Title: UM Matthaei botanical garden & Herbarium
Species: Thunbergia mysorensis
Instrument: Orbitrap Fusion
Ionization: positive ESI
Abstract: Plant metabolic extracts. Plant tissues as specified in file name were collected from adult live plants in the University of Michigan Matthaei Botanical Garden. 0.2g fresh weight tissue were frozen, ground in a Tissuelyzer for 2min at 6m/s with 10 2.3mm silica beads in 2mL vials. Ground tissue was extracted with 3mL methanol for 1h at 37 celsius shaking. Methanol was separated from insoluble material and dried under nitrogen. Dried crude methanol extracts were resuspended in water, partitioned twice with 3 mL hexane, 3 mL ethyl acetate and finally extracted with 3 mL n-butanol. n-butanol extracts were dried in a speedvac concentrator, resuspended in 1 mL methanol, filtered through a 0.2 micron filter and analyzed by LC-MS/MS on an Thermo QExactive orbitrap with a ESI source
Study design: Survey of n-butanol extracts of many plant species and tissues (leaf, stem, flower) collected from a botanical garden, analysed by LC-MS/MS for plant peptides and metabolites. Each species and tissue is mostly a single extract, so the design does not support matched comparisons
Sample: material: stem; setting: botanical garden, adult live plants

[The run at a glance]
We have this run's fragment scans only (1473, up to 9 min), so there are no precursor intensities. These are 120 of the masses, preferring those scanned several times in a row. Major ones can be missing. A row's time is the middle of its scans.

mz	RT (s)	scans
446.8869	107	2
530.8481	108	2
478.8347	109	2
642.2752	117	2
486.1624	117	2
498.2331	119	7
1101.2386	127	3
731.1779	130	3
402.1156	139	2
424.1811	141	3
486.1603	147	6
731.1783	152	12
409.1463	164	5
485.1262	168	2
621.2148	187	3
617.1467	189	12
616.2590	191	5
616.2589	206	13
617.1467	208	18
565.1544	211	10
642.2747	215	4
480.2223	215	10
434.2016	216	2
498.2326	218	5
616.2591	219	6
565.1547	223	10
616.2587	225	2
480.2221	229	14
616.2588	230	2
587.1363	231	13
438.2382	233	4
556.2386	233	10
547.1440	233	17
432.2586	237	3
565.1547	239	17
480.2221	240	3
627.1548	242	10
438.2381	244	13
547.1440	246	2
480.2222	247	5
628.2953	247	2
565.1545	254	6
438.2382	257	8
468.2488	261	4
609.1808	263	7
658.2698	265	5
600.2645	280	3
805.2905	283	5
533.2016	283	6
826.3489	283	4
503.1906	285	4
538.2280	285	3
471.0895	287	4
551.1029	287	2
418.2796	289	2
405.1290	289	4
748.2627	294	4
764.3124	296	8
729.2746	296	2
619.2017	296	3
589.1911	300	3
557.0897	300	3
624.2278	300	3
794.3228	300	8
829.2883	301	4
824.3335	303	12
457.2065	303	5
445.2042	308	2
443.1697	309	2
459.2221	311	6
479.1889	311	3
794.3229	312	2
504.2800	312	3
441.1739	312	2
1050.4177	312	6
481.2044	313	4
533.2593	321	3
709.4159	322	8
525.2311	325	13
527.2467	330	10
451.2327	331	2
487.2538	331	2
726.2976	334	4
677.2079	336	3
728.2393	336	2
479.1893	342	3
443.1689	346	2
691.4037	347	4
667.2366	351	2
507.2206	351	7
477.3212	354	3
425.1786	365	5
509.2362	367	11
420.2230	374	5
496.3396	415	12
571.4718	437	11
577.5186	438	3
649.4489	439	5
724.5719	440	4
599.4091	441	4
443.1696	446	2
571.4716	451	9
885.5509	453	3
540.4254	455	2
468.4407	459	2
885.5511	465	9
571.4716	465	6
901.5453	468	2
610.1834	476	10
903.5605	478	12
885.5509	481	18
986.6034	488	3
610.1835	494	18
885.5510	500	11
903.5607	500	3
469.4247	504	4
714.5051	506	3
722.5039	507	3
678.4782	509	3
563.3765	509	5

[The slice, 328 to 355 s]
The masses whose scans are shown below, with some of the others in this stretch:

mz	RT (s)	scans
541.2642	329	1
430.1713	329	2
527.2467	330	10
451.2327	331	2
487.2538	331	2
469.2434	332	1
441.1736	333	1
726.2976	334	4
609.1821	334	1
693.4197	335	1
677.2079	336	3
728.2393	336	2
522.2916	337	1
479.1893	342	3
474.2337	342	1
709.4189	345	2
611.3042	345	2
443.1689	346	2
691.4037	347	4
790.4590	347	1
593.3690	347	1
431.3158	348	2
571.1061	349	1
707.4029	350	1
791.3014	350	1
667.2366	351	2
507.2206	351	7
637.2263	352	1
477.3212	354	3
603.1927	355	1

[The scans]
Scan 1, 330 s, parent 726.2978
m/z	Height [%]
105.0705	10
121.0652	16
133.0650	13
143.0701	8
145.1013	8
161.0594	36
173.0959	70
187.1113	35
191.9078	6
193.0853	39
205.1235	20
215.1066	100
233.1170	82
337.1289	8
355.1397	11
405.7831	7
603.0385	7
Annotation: Best ion formula, uncertain: C34H48NO16+. A better scan would help confirm this.
Peaks: m/z 355.1397 C17H23O8+; m/z 337.1289 C17H21O7+; m/z 233.1170 C14H17O3+; m/z 215.1066 C14H15O2+; m/z 193.0853 C11H13O3+; m/z 187.1113 C13H15O+; m/z 173.0959 C12H13O+; m/z 161.0594 C10H9O2+; m/z 145.1013 C11H13+; m/z 143.0701 C7H11O3+; m/z 133.0650 C9H9O+; m/z 121.0652 C8H9O+; m/z 105.0705 C8H9+

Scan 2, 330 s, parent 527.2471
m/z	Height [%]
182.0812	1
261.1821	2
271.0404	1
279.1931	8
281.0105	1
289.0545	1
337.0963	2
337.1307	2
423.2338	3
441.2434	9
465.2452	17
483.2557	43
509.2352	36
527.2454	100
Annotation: Likely formula C24H40O11 ([M+Na]+, ion C24H40NaO11+).
Peaks: m/z 527.2454 C24H40NaO11+ precursor; m/z 509.2352 C24H38NaO10+; m/z 483.2557 C23H40NaO9+; m/z 465.2452 C23H38NaO8+; m/z 423.2338 C21H36NaO7+; m/z 279.1931 C15H28NaO3+; m/z 261.1821 C15H26NaO2+

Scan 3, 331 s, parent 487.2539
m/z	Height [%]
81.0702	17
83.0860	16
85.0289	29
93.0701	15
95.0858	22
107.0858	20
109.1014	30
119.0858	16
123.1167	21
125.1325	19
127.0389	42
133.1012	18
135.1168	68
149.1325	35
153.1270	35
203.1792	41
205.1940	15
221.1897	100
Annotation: Composition C24H39O10+; not identified further.
Peaks: m/z 221.1897 C15H25O+; m/z 203.1792 C15H23+; m/z 153.1270 C10H17O+; m/z 149.1325 C11H17+; m/z 135.1168 C10H15+; m/z 133.1012 C10H13+; m/z 127.0389 C6H7O3+; m/z 125.1325 C9H17+; m/z 123.1167 C9H15+; m/z 119.0858 C9H11+; m/z 109.1014 C8H13+; m/z 107.0858 C8H11+; m/z 95.0858 C7H11+; m/z 93.0701 C7H9+; m/z 85.0289 C4H5O2+; m/z 83.0860 C6H11+; m/z 81.0702 C6H9+

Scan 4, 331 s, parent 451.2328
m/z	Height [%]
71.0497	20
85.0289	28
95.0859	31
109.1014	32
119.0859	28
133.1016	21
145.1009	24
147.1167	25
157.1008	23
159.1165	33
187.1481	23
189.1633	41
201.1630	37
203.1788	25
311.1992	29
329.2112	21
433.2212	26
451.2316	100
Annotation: Best ion formula, uncertain: C24H35O8+.
Peaks: m/z 451.2316 C24H35O8+ precursor; m/z 433.2212 C24H33O7+; m/z 329.2112 C21H29O3+; m/z 203.1788 C15H23+; m/z 201.1630 C15H21+; m/z 189.1633 C14H21+; m/z 187.1481 C14H19+; m/z 159.1165 C12H15+; m/z 157.1008 C12H13+; m/z 147.1167 C11H15+; m/z 145.1009 C11H13+; m/z 133.1016 C10H13+; m/z 119.0859 C9H11+; m/z 109.1014 C8H13+; m/z 95.0859 C7H11+; m/z 85.0289 C4H5O2+; m/z 71.0497 C4H7O+

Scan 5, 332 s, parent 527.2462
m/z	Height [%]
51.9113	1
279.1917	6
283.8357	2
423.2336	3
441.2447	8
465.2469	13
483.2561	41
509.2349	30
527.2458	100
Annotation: Likely formula C24H40O11 ([M+Na]+, ion C24H40NaO11+).
Peaks: m/z 527.2458 C24H40NaO11+ precursor; m/z 509.2349 C24H38NaO10+; m/z 483.2561 C23H40NaO9+; m/z 465.2469 C23H38NaO8+; m/z 441.2447 C21H38NaO8+

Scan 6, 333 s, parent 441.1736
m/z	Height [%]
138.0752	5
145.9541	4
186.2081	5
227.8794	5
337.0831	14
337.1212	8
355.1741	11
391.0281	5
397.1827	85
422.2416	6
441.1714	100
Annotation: Likely formula C19H30O10 ([M+Na]+, ion C19H30NaO10+). A better scan would help confirm this.
Peaks: m/z 441.1714 C19H30NaO10+ precursor; m/z 397.1827 C18H30NaO8+; m/z 355.1741 C18H27O7+

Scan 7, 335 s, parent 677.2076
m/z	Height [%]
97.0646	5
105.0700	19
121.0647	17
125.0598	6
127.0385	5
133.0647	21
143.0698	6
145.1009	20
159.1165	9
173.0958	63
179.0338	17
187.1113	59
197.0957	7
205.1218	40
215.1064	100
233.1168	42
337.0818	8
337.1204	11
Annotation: Best ion formula, uncertain: C32H37O16+. Another ion of the same compound would help confirm this.
Peaks: m/z 233.1168 C14H17O3+; m/z 215.1064 C14H15O2+; m/z 205.1218 C13H17O2+; m/z 197.0957 C14H13O+; m/z 187.1113 C13H15O+; m/z 179.0338 C9H7O4+; m/z 173.0958 C12H13O+; m/z 159.1165 C12H15+; m/z 145.1009 C11H13+; m/z 143.0698 C7H11O3+; m/z 133.0647 C9H9O+; m/z 127.0385 C6H7O3+; m/z 125.0598 C7H9O2+; m/z 121.0647 C8H9O+; m/z 105.0700 C8H9+; m/z 97.0646 C6H9O+

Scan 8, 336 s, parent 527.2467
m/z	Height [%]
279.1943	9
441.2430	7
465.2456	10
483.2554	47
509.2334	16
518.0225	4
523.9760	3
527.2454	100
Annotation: Likely formula C24H40O11 ([M+Na]+, ion C24H40NaO11+).
Peaks: m/z 527.2454 C24H40NaO11+ precursor; m/z 483.2554 C23H40NaO9+; m/z 465.2456 C23H38NaO8+

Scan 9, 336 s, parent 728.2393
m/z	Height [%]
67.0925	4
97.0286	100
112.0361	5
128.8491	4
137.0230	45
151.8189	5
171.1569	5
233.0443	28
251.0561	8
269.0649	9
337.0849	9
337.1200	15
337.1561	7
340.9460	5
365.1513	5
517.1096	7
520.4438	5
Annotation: Best ion formula, uncertain: C32H42NO18+.
Peaks: m/z 269.0649 C12H13O7+; m/z 233.0443 C12H9O5+; m/z 137.0230 C7H5O3+; m/z 97.0286 C5H5O2+

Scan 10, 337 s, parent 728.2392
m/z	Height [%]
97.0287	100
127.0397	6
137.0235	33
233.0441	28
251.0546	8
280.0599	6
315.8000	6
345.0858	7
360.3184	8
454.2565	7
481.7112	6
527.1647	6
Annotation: Best ion formula, uncertain: C32H42NO18+.
Peaks: m/z 280.0599 C16H10NO4+; m/z 251.0546 C12H11O6+; m/z 233.0441 C12H9O5+; m/z 137.0235 C7H5O3+; m/z 127.0397 C6H7O3+; m/z 97.0287 C5H5O2+

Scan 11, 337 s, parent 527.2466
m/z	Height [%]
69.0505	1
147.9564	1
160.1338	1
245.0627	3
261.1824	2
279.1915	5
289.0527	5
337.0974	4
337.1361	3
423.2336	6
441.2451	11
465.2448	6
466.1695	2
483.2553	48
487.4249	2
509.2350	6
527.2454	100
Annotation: Likely formula C24H40O11 ([M+Na]+, ion C24H40NaO11+).
Peaks: m/z 527.2454 C24H40NaO11+ precursor; m/z 509.2350 C24H38NaO10+; m/z 483.2553 C23H40NaO9+; m/z 465.2448 C23H38NaO8+; m/z 441.2451 C21H38NaO8+; m/z 289.0527 C9H14NaO9+; m/z 261.1824 C15H26NaO2+; m/z 245.0627 C8H14NaO7+

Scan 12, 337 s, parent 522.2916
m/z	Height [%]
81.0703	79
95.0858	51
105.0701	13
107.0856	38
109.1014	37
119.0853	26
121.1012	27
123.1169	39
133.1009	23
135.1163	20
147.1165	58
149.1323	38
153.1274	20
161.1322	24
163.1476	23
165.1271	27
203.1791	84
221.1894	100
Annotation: Composition C24H44NO11+; not identified further. Another ion of the same compound would help confirm this.
Peaks: m/z 221.1894 C15H25O+; m/z 203.1791 C15H23+; m/z 165.1271 C11H17O+; m/z 163.1476 C12H19+; m/z 161.1322 C12H17+; m/z 153.1274 C10H17O+; m/z 149.1323 C11H17+; m/z 147.1165 C11H15+; m/z 135.1163 C10H15+; m/z 133.1009 C10H13+; m/z 123.1169 C9H15+; m/z 121.1012 C9H13+; m/z 119.0853 C9H11+; m/z 109.1014 C8H13+; m/z 107.0856 C8H11+; m/z 105.0701 C8H9+; m/z 95.0858 C7H11+; m/z 81.0703 C6H9+

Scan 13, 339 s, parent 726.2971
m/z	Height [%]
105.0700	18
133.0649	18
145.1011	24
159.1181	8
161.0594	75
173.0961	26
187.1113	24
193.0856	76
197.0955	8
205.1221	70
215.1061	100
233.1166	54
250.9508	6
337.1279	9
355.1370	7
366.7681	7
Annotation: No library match. Formula candidates: C34H48NO16+, score 0.53. The first would be C34H44O16 as [M+NH4]+. If C34H48NO16+: assigned product ions: 337.1279 C17H21O7+, 233.1166 C14H17O3+, 215.1061 C14H15O2+, 205.1221 C13H17O2+, 197.0955 C14H13O+, 193.0856 C11H13O3+, 187.1113 C13H15O+, 173.0961 C12H13O+, 161.0594 C10H9O2+, 145.1011 C11H13+, 133.0649 C9H9O+, 105.0700 C8H9+.

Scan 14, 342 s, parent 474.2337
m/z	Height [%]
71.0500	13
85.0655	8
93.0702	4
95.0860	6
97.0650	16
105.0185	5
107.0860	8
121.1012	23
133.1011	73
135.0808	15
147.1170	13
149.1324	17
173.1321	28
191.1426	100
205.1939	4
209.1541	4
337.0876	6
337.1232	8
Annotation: Likely formula C22H32O10 ([M+NH4]+, ion C22H36NO10+).
Peaks: m/z 191.1426 C13H19O+; m/z 173.1321 C13H17+; m/z 149.1324 C11H17+; m/z 147.1170 C11H15+; m/z 135.0808 C9H11O+; m/z 133.1011 C10H13+; m/z 121.1012 C9H13+; m/z 107.0860 C8H11+; m/z 105.0185 C3H5O4+; m/z 97.0650 C6H9O+; m/z 95.0860 C7H11+; m/z 85.0655 C5H9O+; m/z 71.0500 C4H7O+

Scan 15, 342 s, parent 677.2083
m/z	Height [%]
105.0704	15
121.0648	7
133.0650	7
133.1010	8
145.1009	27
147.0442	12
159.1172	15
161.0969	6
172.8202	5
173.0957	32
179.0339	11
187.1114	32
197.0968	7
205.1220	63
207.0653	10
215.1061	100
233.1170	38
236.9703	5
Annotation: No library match. Formula candidates: C33H33N4O12+, score 0.09. By mass alone: 159.1172 C12H15+, 145.1009 C11H13+, 133.1010 C10H13+, 121.0648 C8H9O+, 105.0704 C8H9+.

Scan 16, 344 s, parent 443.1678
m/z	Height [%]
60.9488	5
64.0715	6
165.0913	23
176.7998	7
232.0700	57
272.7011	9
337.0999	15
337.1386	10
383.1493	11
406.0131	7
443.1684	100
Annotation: Composition C22H28NaO8+; not identified further. A better scan would help confirm this.
Peaks: m/z 443.1684 C22H28NaO8+ precursor; m/z 383.1493 C22H23O6+; m/z 232.0700 C11H13NaO4+•; m/z 165.0913 C10H13O2+

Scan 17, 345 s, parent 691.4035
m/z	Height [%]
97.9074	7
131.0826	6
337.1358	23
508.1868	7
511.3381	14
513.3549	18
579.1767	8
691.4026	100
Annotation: Best ion formula, uncertain: C36H60NaO11+. A better scan would help confirm this.

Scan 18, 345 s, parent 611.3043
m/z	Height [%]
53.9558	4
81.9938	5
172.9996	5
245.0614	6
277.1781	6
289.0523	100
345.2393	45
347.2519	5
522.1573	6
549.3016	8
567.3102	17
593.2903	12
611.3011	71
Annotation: Likely formula C29H48O12 ([M+Na]+, ion C29H48NaO12+). Class: Prenol lipids.
Peaks: m/z 611.3011 C29H48NaO12+ precursor; m/z 549.3016 C28H46NaO9+; m/z 345.2393 C20H34NaO3+; m/z 289.0523 C9H14NaO9+; m/z 277.1781 C15H26NaO3+

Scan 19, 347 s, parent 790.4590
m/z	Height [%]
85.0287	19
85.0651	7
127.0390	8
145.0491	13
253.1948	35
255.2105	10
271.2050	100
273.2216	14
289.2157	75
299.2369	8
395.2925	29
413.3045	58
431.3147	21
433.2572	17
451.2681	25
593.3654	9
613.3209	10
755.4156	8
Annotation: Likely formula C39H64O15 ([M+NH4]+, ion C39H68NO15+). Class: Steroids and steroid derivatives.
Peaks: m/z 613.3209 C31H49O12+; m/z 451.2681 C25H39O7+; m/z 433.2572 C25H37O6+; m/z 431.3147 C27H43O4+; m/z 413.3045 C27H41O3+; m/z 299.2369 C21H31O+; m/z 289.2157 C19H29O2+; m/z 273.2216 C19H29O+; m/z 271.2050 C19H27O+; m/z 255.2105 C19H27+; m/z 253.1948 C19H25+; m/z 145.0491 C6H9O4+; m/z 127.0390 C6H7O3+; m/z 85.0651 C5H9O+; m/z 85.0287 C4H5O2+

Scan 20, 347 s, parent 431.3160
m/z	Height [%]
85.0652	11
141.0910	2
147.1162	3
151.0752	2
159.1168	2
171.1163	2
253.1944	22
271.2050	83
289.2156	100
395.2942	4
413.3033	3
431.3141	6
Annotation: Composition C27H43O4+; not identified further.
Peaks: m/z 431.3141 C27H43O4+ precursor; m/z 289.2156 C19H29O2+; m/z 271.2050 C19H27O+; m/z 253.1944 C19H25+; m/z 85.0652 C5H9O+

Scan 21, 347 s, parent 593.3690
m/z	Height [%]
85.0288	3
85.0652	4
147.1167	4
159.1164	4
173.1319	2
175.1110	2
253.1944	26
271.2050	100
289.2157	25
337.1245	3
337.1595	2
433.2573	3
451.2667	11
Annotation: Likely formula C33H52O9 ([M+H]+, ion C33H53O9+). Class: Steroids and steroid derivatives.
Peaks: m/z 289.2157 C19H29O2+; m/z 271.2050 C19H27O+; m/z 253.1944 C19H25+; m/z 147.1167 C11H15+; m/z 85.0652 C5H9O+

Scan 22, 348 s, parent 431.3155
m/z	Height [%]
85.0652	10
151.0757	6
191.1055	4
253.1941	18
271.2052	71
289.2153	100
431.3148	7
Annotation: Composition C27H43O4+; not identified further.
Peaks: m/z 431.3148 C27H43O4+ precursor; m/z 289.2153 C19H29O2+; m/z 271.2052 C19H27O+; m/z 253.1941 C19H25+; m/z 151.0757 C9H11O2+; m/z 85.0652 C5H9O+

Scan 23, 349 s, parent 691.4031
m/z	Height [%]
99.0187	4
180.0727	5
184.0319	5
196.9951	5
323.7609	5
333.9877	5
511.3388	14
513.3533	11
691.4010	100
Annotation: Best ion formula, uncertain: C36H60NaO11+. A better scan would help confirm this.

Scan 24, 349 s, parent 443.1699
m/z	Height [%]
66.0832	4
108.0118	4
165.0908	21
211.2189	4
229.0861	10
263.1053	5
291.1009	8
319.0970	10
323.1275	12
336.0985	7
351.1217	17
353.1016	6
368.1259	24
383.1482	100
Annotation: Composition C24H27O8+; not identified further.
Peaks: m/z 383.1482 C22H23O6+; m/z 368.1259 C21H20O6+•; m/z 353.1016 C20H17O6+; m/z 351.1217 C21H19O5+; m/z 323.1275 C20H19O4+; m/z 291.1009 C19H15O3+; m/z 229.0861 C14H13O3+; m/z 165.0908 C10H13O2+

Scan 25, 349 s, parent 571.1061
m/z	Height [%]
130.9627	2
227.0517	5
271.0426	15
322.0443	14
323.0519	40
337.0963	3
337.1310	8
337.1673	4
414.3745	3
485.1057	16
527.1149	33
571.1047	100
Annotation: Likely formula C25H24O14 ([M+Na]+, ion C25H24NaO14+).
Peaks: m/z 571.1047 C25H24NaO14+ precursor; m/z 527.1149 C24H24NaO12+; m/z 485.1057 C22H22NaO11+; m/z 323.0519 C16H12NaO6+; m/z 322.0443 C16H11NaO6+•; m/z 271.0426 C9H12NaO8+; m/z 227.0517 C8H12NaO6+

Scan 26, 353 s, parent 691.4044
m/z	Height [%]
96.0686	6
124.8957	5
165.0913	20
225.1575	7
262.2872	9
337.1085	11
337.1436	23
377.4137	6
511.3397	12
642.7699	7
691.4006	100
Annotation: Best ion formula, uncertain: C36H60NaO11+. A better scan would help confirm this.
Peaks: m/z 691.4006 C36H60NaO11+ precursor; m/z 511.3397 C30H48NaO5+; m/z 377.4137 C27H53+; m/z 337.1436 C21H21O4+; m/z 165.0913 C10H13O2+

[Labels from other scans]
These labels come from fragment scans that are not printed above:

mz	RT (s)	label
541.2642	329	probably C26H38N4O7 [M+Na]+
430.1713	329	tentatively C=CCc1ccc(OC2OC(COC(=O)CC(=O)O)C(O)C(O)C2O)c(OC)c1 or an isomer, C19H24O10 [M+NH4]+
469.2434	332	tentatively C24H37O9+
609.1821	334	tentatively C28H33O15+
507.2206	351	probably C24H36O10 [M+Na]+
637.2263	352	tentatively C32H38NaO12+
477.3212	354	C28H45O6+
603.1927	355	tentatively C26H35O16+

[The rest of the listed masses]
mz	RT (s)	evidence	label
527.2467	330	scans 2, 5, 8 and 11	probably C24H40O11 [M+Na]+
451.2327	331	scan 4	tentatively C24H35O8+
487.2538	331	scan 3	C24H39O10+
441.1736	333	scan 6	probably C19H30O10 [M+Na]+
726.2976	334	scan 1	tentatively C34H48NO16+
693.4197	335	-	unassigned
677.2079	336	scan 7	tentatively C32H37O16+
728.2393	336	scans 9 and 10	tentatively C32H42NO18+
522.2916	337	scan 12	probably C24H44NO11+
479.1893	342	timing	probably [M+Na]+ of the molecule that gives 474.2337 (C22H32O10)
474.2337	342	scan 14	probably C22H32O10 [M+NH4]+
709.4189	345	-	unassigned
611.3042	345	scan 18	probably C29H48O12 [M+Na]+
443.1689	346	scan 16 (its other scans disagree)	probably C22H28NaO8+
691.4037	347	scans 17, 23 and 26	tentatively C36H60NaO11+
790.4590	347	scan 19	probably C39H64O15 [M+NH4]+
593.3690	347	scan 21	probably C33H52O9 [M+H]+
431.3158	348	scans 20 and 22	C27H43O4+
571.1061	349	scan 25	probably C25H24O14 [M+Na]+
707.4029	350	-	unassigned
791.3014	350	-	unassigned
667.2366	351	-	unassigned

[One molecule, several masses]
- At 342 s, 2 masses probably come from one molecule, C22H32O10: 474.2337 [M+NH4]+ and 479.1893 [M+Na]+.